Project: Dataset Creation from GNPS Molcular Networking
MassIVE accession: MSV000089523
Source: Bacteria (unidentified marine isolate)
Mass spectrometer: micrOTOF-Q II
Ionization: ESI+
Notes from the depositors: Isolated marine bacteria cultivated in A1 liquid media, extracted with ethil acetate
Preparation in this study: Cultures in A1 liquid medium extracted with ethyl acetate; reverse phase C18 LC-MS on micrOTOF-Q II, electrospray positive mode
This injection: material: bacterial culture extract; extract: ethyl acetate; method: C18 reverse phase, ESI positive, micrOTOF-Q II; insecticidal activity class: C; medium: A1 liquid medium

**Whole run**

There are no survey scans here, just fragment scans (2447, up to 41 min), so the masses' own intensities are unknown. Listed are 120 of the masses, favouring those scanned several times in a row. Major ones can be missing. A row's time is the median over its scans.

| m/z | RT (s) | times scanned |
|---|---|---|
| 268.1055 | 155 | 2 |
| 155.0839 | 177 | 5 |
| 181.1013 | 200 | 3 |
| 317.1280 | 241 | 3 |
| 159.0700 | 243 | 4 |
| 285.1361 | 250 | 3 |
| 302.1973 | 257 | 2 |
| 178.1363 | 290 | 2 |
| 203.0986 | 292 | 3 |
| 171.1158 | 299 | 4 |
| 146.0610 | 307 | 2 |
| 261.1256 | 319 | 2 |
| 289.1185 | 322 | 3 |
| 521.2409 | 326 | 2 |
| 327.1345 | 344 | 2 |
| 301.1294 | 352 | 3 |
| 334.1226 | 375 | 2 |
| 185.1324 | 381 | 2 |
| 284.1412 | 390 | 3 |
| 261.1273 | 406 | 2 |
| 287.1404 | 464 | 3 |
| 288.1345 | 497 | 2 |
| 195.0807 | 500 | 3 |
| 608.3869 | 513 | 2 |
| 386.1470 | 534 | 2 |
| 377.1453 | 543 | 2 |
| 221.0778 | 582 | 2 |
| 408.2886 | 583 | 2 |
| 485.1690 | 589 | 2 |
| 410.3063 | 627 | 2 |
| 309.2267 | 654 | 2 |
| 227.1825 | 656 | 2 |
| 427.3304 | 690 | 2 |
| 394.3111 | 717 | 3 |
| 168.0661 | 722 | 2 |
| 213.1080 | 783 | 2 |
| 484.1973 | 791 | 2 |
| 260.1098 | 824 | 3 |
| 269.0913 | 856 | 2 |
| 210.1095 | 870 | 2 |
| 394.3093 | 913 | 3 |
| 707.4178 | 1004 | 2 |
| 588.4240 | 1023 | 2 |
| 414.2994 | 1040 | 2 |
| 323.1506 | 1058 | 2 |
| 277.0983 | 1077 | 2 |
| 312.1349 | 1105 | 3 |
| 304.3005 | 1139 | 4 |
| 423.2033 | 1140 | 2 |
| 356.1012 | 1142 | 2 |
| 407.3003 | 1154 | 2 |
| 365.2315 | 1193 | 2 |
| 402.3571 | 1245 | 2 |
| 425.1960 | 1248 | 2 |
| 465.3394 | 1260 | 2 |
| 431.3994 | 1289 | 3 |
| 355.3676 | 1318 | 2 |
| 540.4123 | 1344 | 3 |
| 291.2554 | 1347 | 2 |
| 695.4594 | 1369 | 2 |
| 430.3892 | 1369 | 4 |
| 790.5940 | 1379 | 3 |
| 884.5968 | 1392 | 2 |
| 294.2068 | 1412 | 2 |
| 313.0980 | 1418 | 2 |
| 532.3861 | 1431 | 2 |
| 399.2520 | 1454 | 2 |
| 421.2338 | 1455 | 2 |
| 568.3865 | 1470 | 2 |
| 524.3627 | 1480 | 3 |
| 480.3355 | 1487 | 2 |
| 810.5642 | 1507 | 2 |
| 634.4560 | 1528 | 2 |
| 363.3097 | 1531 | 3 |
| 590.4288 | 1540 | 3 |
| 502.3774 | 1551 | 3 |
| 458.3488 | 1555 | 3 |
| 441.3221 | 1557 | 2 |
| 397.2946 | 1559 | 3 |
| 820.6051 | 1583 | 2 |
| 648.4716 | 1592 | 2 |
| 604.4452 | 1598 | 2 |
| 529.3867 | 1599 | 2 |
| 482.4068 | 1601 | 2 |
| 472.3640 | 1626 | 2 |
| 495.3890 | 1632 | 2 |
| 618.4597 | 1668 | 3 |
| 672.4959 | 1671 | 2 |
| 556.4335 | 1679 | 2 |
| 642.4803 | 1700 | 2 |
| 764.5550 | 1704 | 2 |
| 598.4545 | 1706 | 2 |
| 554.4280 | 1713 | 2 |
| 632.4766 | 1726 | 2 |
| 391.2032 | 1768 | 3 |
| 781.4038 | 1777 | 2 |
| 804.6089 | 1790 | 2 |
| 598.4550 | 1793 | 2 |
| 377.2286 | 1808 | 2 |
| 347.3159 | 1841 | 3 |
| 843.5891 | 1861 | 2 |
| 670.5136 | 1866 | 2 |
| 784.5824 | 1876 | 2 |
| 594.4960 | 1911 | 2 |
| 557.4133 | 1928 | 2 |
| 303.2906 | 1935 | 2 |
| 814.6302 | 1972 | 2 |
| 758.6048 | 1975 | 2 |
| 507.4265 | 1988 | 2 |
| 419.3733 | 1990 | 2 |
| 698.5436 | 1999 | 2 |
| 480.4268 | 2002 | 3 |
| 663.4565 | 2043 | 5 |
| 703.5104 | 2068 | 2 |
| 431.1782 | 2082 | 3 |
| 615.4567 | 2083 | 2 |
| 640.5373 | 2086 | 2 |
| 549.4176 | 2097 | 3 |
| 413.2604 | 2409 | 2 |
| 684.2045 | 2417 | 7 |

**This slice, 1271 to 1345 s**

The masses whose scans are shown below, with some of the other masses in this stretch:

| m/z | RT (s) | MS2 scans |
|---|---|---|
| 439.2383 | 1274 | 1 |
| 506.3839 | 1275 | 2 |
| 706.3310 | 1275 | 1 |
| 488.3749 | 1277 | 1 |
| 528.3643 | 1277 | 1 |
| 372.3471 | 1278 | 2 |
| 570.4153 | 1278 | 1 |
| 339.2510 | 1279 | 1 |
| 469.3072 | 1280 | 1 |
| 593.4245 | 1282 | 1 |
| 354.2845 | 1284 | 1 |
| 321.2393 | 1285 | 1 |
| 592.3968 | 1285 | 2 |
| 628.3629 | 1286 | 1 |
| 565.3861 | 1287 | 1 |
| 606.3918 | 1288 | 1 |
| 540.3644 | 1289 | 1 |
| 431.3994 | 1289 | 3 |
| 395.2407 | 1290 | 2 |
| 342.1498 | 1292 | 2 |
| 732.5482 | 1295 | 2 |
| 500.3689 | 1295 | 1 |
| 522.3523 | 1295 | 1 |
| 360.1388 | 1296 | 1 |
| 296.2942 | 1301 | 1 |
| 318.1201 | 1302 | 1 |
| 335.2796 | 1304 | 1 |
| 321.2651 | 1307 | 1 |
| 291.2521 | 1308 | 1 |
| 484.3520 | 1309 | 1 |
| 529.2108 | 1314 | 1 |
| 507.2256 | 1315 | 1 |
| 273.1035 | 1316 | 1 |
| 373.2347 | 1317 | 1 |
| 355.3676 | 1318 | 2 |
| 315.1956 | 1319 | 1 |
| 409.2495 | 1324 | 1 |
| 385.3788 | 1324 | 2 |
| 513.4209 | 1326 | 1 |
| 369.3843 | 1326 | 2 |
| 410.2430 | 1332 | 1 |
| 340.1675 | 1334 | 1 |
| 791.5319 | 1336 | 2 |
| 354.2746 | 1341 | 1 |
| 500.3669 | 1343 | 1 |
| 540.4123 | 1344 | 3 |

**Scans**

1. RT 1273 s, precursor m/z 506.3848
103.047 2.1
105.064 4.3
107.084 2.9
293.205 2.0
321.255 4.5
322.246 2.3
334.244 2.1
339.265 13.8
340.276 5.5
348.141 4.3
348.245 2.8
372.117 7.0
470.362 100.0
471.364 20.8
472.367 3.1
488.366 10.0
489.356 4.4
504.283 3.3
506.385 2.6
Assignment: Tentatively leucinodeoxycholic acid, CC(C)CC(NC(=O)CCC(C)C1CCC2C3CCC4CC(O)CCC4(C)C3CC(O)C12C)C(=O)O or a related isomer (C30H51NO5, [M+H]+). Estimated probability 0.50.
Structure candidates for C30H51NO5 [M+H]+, most likely first: leucinodeoxycholic acid, CC(C)CC(NC(=O)CCC(C)C1CCC2C3CCC4CC(O)CCC4(C)C3CC(O)C12C)C(=O)O, p=43%; Ile-DCA, CCC(C)C(NC(=O)CCC(C)C1CCC2C3CCC4CC(O)CCC4(C)C3CC(O)C12C)C(=O)O, p=7%; not listed, p=50%
Peak assignments: 506.385 C30H52NO5+ precursor; 489.356 C30H49O5+ (loss of NH3); 488.366 C30H50NO4+ (loss of H2O); 470.362 C30H48NO3+ (loss of 2 H2O)

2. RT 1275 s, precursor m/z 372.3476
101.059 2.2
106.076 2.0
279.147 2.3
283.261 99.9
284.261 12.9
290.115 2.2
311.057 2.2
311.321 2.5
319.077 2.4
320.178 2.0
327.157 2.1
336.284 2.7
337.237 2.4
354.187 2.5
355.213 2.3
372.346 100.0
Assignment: Tentatively 2-hexadecanoyloxyethyl-(2-hydroxyethyl)-dimethylazanium, CCCCCCCCCCCCCCCC(=O)OCC[N+](C)(C)CCO or a related isomer (C22H46NO3, [M]+). Estimated probability 0.58.
Peak assignments: 372.346 C22H46NO3+ precursor; 283.261 C18H35O2+ (loss of C4H11NO)

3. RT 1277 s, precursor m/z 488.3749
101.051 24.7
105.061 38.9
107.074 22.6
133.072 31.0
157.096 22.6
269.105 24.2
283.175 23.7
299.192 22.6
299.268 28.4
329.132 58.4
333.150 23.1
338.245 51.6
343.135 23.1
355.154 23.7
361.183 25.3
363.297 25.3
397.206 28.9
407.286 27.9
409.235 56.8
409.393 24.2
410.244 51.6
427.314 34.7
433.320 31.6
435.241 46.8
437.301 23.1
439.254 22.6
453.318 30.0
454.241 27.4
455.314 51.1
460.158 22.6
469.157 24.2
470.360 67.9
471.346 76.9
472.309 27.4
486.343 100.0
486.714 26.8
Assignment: Ion formula probably C30H50NO4+. Much of the strong signal is not assigned to this ion.

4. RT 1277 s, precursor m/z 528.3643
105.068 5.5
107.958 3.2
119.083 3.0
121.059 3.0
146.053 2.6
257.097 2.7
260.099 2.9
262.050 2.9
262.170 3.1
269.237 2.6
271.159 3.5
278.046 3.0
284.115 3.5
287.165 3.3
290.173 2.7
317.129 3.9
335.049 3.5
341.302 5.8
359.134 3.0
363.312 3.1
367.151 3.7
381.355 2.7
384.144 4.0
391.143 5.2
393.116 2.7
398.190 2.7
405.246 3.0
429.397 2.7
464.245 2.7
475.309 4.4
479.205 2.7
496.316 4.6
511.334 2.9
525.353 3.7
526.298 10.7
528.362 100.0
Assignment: Elutes with scan 1, and together they fit one molecule, C30H51NO5, as [M+H]+ there and [M+Na]+ here. That would make the ion C30H51NNaO5+.

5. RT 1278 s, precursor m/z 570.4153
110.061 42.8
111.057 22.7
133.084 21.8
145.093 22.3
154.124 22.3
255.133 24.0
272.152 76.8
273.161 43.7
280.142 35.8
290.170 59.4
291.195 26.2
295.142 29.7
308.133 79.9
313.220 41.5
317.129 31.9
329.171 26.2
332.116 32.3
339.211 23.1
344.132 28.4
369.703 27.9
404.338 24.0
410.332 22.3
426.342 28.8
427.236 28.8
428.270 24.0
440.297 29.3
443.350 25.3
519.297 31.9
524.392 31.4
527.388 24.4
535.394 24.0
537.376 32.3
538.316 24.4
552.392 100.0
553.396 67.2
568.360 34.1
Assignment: By mass alone: 154.124 C9H16NO+, 110.061 C6H8NO+. Formula: undetermined. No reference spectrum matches.

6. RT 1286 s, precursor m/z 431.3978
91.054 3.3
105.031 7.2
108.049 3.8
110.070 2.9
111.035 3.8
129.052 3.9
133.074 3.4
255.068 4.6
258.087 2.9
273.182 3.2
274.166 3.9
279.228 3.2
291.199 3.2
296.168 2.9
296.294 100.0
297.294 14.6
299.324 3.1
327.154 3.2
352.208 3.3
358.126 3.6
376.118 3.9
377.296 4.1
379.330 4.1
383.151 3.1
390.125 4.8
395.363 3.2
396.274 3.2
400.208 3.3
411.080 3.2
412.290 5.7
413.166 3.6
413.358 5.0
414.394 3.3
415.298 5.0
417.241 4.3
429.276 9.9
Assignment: Formula candidates: C28H51N2O+ 0.11. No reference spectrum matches.

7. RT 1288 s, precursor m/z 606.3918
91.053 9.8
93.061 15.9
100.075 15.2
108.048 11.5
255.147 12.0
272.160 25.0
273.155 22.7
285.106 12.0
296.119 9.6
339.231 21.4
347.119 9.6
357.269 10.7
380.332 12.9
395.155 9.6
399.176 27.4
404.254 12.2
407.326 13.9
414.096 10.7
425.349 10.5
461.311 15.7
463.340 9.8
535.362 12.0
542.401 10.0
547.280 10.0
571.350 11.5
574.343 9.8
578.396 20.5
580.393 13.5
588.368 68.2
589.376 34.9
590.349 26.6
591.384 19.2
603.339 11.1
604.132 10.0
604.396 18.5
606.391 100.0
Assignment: Mass differences fit CO to 578.396, H2O + NH3 to 571.350. Formula: undetermined. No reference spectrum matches.

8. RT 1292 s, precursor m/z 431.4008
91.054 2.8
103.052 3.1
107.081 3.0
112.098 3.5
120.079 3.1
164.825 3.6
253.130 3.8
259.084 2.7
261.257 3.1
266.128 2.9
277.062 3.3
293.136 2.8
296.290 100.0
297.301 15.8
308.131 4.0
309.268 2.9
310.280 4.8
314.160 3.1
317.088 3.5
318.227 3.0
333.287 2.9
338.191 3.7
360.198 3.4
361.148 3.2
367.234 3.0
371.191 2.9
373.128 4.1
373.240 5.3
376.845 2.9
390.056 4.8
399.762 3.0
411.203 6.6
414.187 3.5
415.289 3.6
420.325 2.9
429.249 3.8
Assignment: Formula candidates: C28H51N2O+ 0.16. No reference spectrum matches.

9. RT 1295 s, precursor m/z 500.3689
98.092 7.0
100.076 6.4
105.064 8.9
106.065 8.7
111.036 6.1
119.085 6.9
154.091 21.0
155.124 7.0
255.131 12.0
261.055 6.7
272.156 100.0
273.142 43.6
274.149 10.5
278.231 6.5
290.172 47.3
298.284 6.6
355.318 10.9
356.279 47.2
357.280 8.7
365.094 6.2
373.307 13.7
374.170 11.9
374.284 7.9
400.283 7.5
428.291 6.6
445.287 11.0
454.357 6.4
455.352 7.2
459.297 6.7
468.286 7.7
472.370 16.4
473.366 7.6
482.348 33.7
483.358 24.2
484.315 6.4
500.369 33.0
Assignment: Mass differences fit CO to 472.370. Formula candidates: C26H50N3O6+ 0.08. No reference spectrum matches.

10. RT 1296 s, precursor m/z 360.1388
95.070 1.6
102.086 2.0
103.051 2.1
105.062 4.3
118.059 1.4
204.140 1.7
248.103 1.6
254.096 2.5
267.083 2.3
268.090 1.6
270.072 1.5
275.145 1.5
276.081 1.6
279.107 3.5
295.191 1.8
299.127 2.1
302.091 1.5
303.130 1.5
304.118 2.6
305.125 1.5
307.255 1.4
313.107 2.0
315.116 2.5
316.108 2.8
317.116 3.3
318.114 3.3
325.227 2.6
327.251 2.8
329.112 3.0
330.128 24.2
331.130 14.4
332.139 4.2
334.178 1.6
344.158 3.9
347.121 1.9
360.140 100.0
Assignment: Mass differences fit CH2O to 330.128, CH3NO to 315.116. Formula candidates: C18H22N3O3S+ 0.41. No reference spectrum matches.

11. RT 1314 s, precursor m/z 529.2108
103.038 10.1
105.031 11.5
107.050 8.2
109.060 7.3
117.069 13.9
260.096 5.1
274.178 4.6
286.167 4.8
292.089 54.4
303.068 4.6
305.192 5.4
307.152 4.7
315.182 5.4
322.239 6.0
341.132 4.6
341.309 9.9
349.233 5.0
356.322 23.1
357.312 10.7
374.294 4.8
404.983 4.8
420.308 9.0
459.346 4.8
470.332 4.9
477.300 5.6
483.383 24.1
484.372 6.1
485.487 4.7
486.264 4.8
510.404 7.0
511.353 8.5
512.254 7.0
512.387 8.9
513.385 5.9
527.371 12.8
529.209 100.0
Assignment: Likely Asperphenamate, O=C(NC(COC(=O)C(Cc1ccccc1)NC(=O)c1ccccc1)Cc1ccccc1)c1ccccc1 (C32H30N2O4, [M+Na]+).

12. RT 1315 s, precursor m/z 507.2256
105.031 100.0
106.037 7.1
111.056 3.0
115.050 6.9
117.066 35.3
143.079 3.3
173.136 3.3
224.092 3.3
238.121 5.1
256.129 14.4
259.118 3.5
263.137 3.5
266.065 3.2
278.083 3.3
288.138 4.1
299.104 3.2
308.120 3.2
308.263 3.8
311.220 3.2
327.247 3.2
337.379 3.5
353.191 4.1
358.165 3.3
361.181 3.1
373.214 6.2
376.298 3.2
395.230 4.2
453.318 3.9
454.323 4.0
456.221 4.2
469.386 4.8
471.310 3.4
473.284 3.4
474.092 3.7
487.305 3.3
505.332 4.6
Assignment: Appears at about the same time as scan 11, and together they fit one molecule, C32H30N2O4, as [M+Na]+ there and [M+H]+ here. The ion is then C32H31N2O4+.

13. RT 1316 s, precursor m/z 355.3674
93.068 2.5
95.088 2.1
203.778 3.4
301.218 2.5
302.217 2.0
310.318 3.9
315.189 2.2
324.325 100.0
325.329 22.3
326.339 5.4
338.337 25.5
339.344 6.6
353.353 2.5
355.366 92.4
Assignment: C22H47N2O+; most likely C22H46N2O as [M+H]+. No structure assigned. Estimated probability 0.97.
Peak assignments: 355.366 C22H47N2O+ precursor; 338.337 C22H44NO+ (loss of NH3); 326.339 C21H44NO+ (loss of CH3N); 324.325 C21H42NO+ (loss of CH5N)

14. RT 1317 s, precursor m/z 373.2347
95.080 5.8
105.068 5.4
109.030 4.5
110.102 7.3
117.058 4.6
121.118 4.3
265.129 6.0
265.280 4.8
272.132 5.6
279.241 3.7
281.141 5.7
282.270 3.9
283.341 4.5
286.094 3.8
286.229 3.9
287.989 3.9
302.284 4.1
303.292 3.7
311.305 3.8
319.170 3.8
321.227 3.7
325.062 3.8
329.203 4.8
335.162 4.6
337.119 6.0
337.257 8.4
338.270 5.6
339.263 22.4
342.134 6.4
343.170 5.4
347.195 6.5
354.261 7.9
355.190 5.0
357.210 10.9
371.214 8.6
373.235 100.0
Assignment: Ion formula probably C21H34NaO4+. Another ion of the same compound would help confirm this.

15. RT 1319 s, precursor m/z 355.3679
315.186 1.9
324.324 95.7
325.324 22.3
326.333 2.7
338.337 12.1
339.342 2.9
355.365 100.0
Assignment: Mass differences fit NH3 to 338.337, CH5N to 324.324. Formula candidates: C22H47N2O+ 0.74. If right, neutral C22H46N2O, [M+H]+. If C22H47N2O+: assigned product ions: 338.337 C22H44NO+, 324.324 C21H42NO+. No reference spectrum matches.

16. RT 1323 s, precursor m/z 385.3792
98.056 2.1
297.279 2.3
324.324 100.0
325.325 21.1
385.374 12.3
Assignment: C23H49N2O2+; most likely C23H48N2O2 as [M+H]+. No structure assigned. Estimated probability 0.72.
Structure candidates for C23H48N2O2 [M+H]+, most likely first: N,N-dimethyl-3-(octadecanoylamino)propan-1-amine oxide, CCCCCCCCCCCCCCCCCC(=O)NCCC[N+](C)(C)[O-], p=49%; not listed, p=51%
Peak assignments: 385.374 C23H49N2O2+ precursor; 324.324 C21H42NO+ (loss of C2H7NO)

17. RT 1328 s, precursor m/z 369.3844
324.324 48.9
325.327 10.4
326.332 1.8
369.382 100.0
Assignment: Likely Stearamidopropyl dimethylamine, CCCCCCCCCCCCCCCCCC(=O)NCCCN(C)C or a close isomer (C23H48N2O, [M+H]+). Estimated probability 0.80.
Peak assignments: 369.382 C23H49N2O+ precursor; 324.324 C21H42NO+ (loss of C2H7N)

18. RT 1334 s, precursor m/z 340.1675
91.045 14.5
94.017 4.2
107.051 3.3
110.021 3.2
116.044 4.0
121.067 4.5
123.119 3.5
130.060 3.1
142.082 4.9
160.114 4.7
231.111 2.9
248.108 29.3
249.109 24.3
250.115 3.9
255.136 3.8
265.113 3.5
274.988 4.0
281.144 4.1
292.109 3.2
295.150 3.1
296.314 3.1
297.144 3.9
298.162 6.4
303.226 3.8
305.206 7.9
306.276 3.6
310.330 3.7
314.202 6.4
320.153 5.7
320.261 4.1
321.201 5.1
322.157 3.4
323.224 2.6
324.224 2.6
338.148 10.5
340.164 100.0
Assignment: Mass differences fit H2O to 322.157. Formula candidates: C16H26N3O3S+ 0.12. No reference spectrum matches.

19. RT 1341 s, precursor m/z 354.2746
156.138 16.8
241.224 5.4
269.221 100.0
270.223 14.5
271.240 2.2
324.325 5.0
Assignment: Formula candidates: C19H36N3O3+ 0.61. If right, neutral C19H35N3O3, [M+H]+. If C19H36N3O3+: fragment formulas: 269.221 C15H29N2O2+, 241.224 C14H29N2O+, 156.138 C9H18NO+. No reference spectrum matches.

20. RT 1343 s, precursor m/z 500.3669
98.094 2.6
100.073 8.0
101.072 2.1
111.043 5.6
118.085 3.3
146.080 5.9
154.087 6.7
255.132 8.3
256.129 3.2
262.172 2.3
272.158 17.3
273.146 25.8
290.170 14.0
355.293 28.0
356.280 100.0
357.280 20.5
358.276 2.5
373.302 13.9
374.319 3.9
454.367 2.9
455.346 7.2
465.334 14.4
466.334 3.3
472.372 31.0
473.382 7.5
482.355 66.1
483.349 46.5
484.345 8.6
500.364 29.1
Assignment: Mass differences fit H2O to 482.355, CO to 472.372. By mass alone: 146.080 C6H12NO3+. Formula: undetermined. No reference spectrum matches.

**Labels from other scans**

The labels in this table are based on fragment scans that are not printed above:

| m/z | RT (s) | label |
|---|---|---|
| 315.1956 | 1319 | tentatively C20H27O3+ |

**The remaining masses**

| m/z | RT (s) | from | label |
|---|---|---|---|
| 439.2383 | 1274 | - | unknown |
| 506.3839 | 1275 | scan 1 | tentatively leucinodeoxycholic acid or an isomer, C30H51NO5 [M+H]+ |
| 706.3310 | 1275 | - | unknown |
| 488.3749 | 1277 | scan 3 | tentatively C30H50NO4+ (the spectrum may be mixed) |
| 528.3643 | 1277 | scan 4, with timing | probably [M+Na]+ of the molecule that gives 506.3839 (tentatively leucinodeoxycholic acid or an isomer) |
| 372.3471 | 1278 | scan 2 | tentatively 2-hexadecanoyloxyethyl-(2-hydroxyethyl)-dimethylazanium or an isomer, C22H46NO3 [M]+ |
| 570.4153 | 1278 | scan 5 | unknown |
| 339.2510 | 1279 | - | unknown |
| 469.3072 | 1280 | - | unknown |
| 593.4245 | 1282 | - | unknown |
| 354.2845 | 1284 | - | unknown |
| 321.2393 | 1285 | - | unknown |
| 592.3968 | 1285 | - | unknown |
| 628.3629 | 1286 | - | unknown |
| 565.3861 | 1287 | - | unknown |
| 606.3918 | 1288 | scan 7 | unknown |
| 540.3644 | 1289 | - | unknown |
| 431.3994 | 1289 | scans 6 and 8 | unknown |
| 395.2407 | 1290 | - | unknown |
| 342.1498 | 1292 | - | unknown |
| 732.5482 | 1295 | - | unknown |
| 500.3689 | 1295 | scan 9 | unknown |
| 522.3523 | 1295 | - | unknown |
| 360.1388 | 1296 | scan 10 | unknown |
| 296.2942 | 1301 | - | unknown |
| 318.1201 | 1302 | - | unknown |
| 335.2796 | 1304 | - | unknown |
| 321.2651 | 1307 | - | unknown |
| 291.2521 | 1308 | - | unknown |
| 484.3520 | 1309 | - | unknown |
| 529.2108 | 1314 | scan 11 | likely Asperphenamate, C32H30N2O4 [M+Na]+ |
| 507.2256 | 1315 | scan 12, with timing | probably [M+H]+ of the molecule that gives 529.2108 (likely Asperphenamate) |
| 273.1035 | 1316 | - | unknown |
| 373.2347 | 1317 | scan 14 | tentatively C21H34NaO4+ |
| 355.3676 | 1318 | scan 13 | probably C22H46N2O [M+H]+ |
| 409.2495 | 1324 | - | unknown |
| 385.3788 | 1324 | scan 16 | probably C23H48N2O2 [M+H]+ |
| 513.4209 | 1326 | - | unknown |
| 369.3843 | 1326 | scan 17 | likely Stearamidopropyl dimethylamine or an isomer, C23H48N2O [M+H]+, usually a lab contaminant |
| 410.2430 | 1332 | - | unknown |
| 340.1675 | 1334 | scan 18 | unknown |
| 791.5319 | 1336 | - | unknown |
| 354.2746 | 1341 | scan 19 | unknown |
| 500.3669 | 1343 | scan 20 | unknown |
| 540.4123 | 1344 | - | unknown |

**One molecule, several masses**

- At 1275 s, 2 masses probably come from one molecule, tentatively leucinodeoxycholic acid or an isomer (C30H51NO5): 506.3839 [M+H]+ and 528.3643 [M+Na]+.
- At 1314 s, 2 masses probably come from one molecule, likely Asperphenamate (C32H30N2O4): 529.2108 [M+Na]+ and 507.2256 [M+H]+.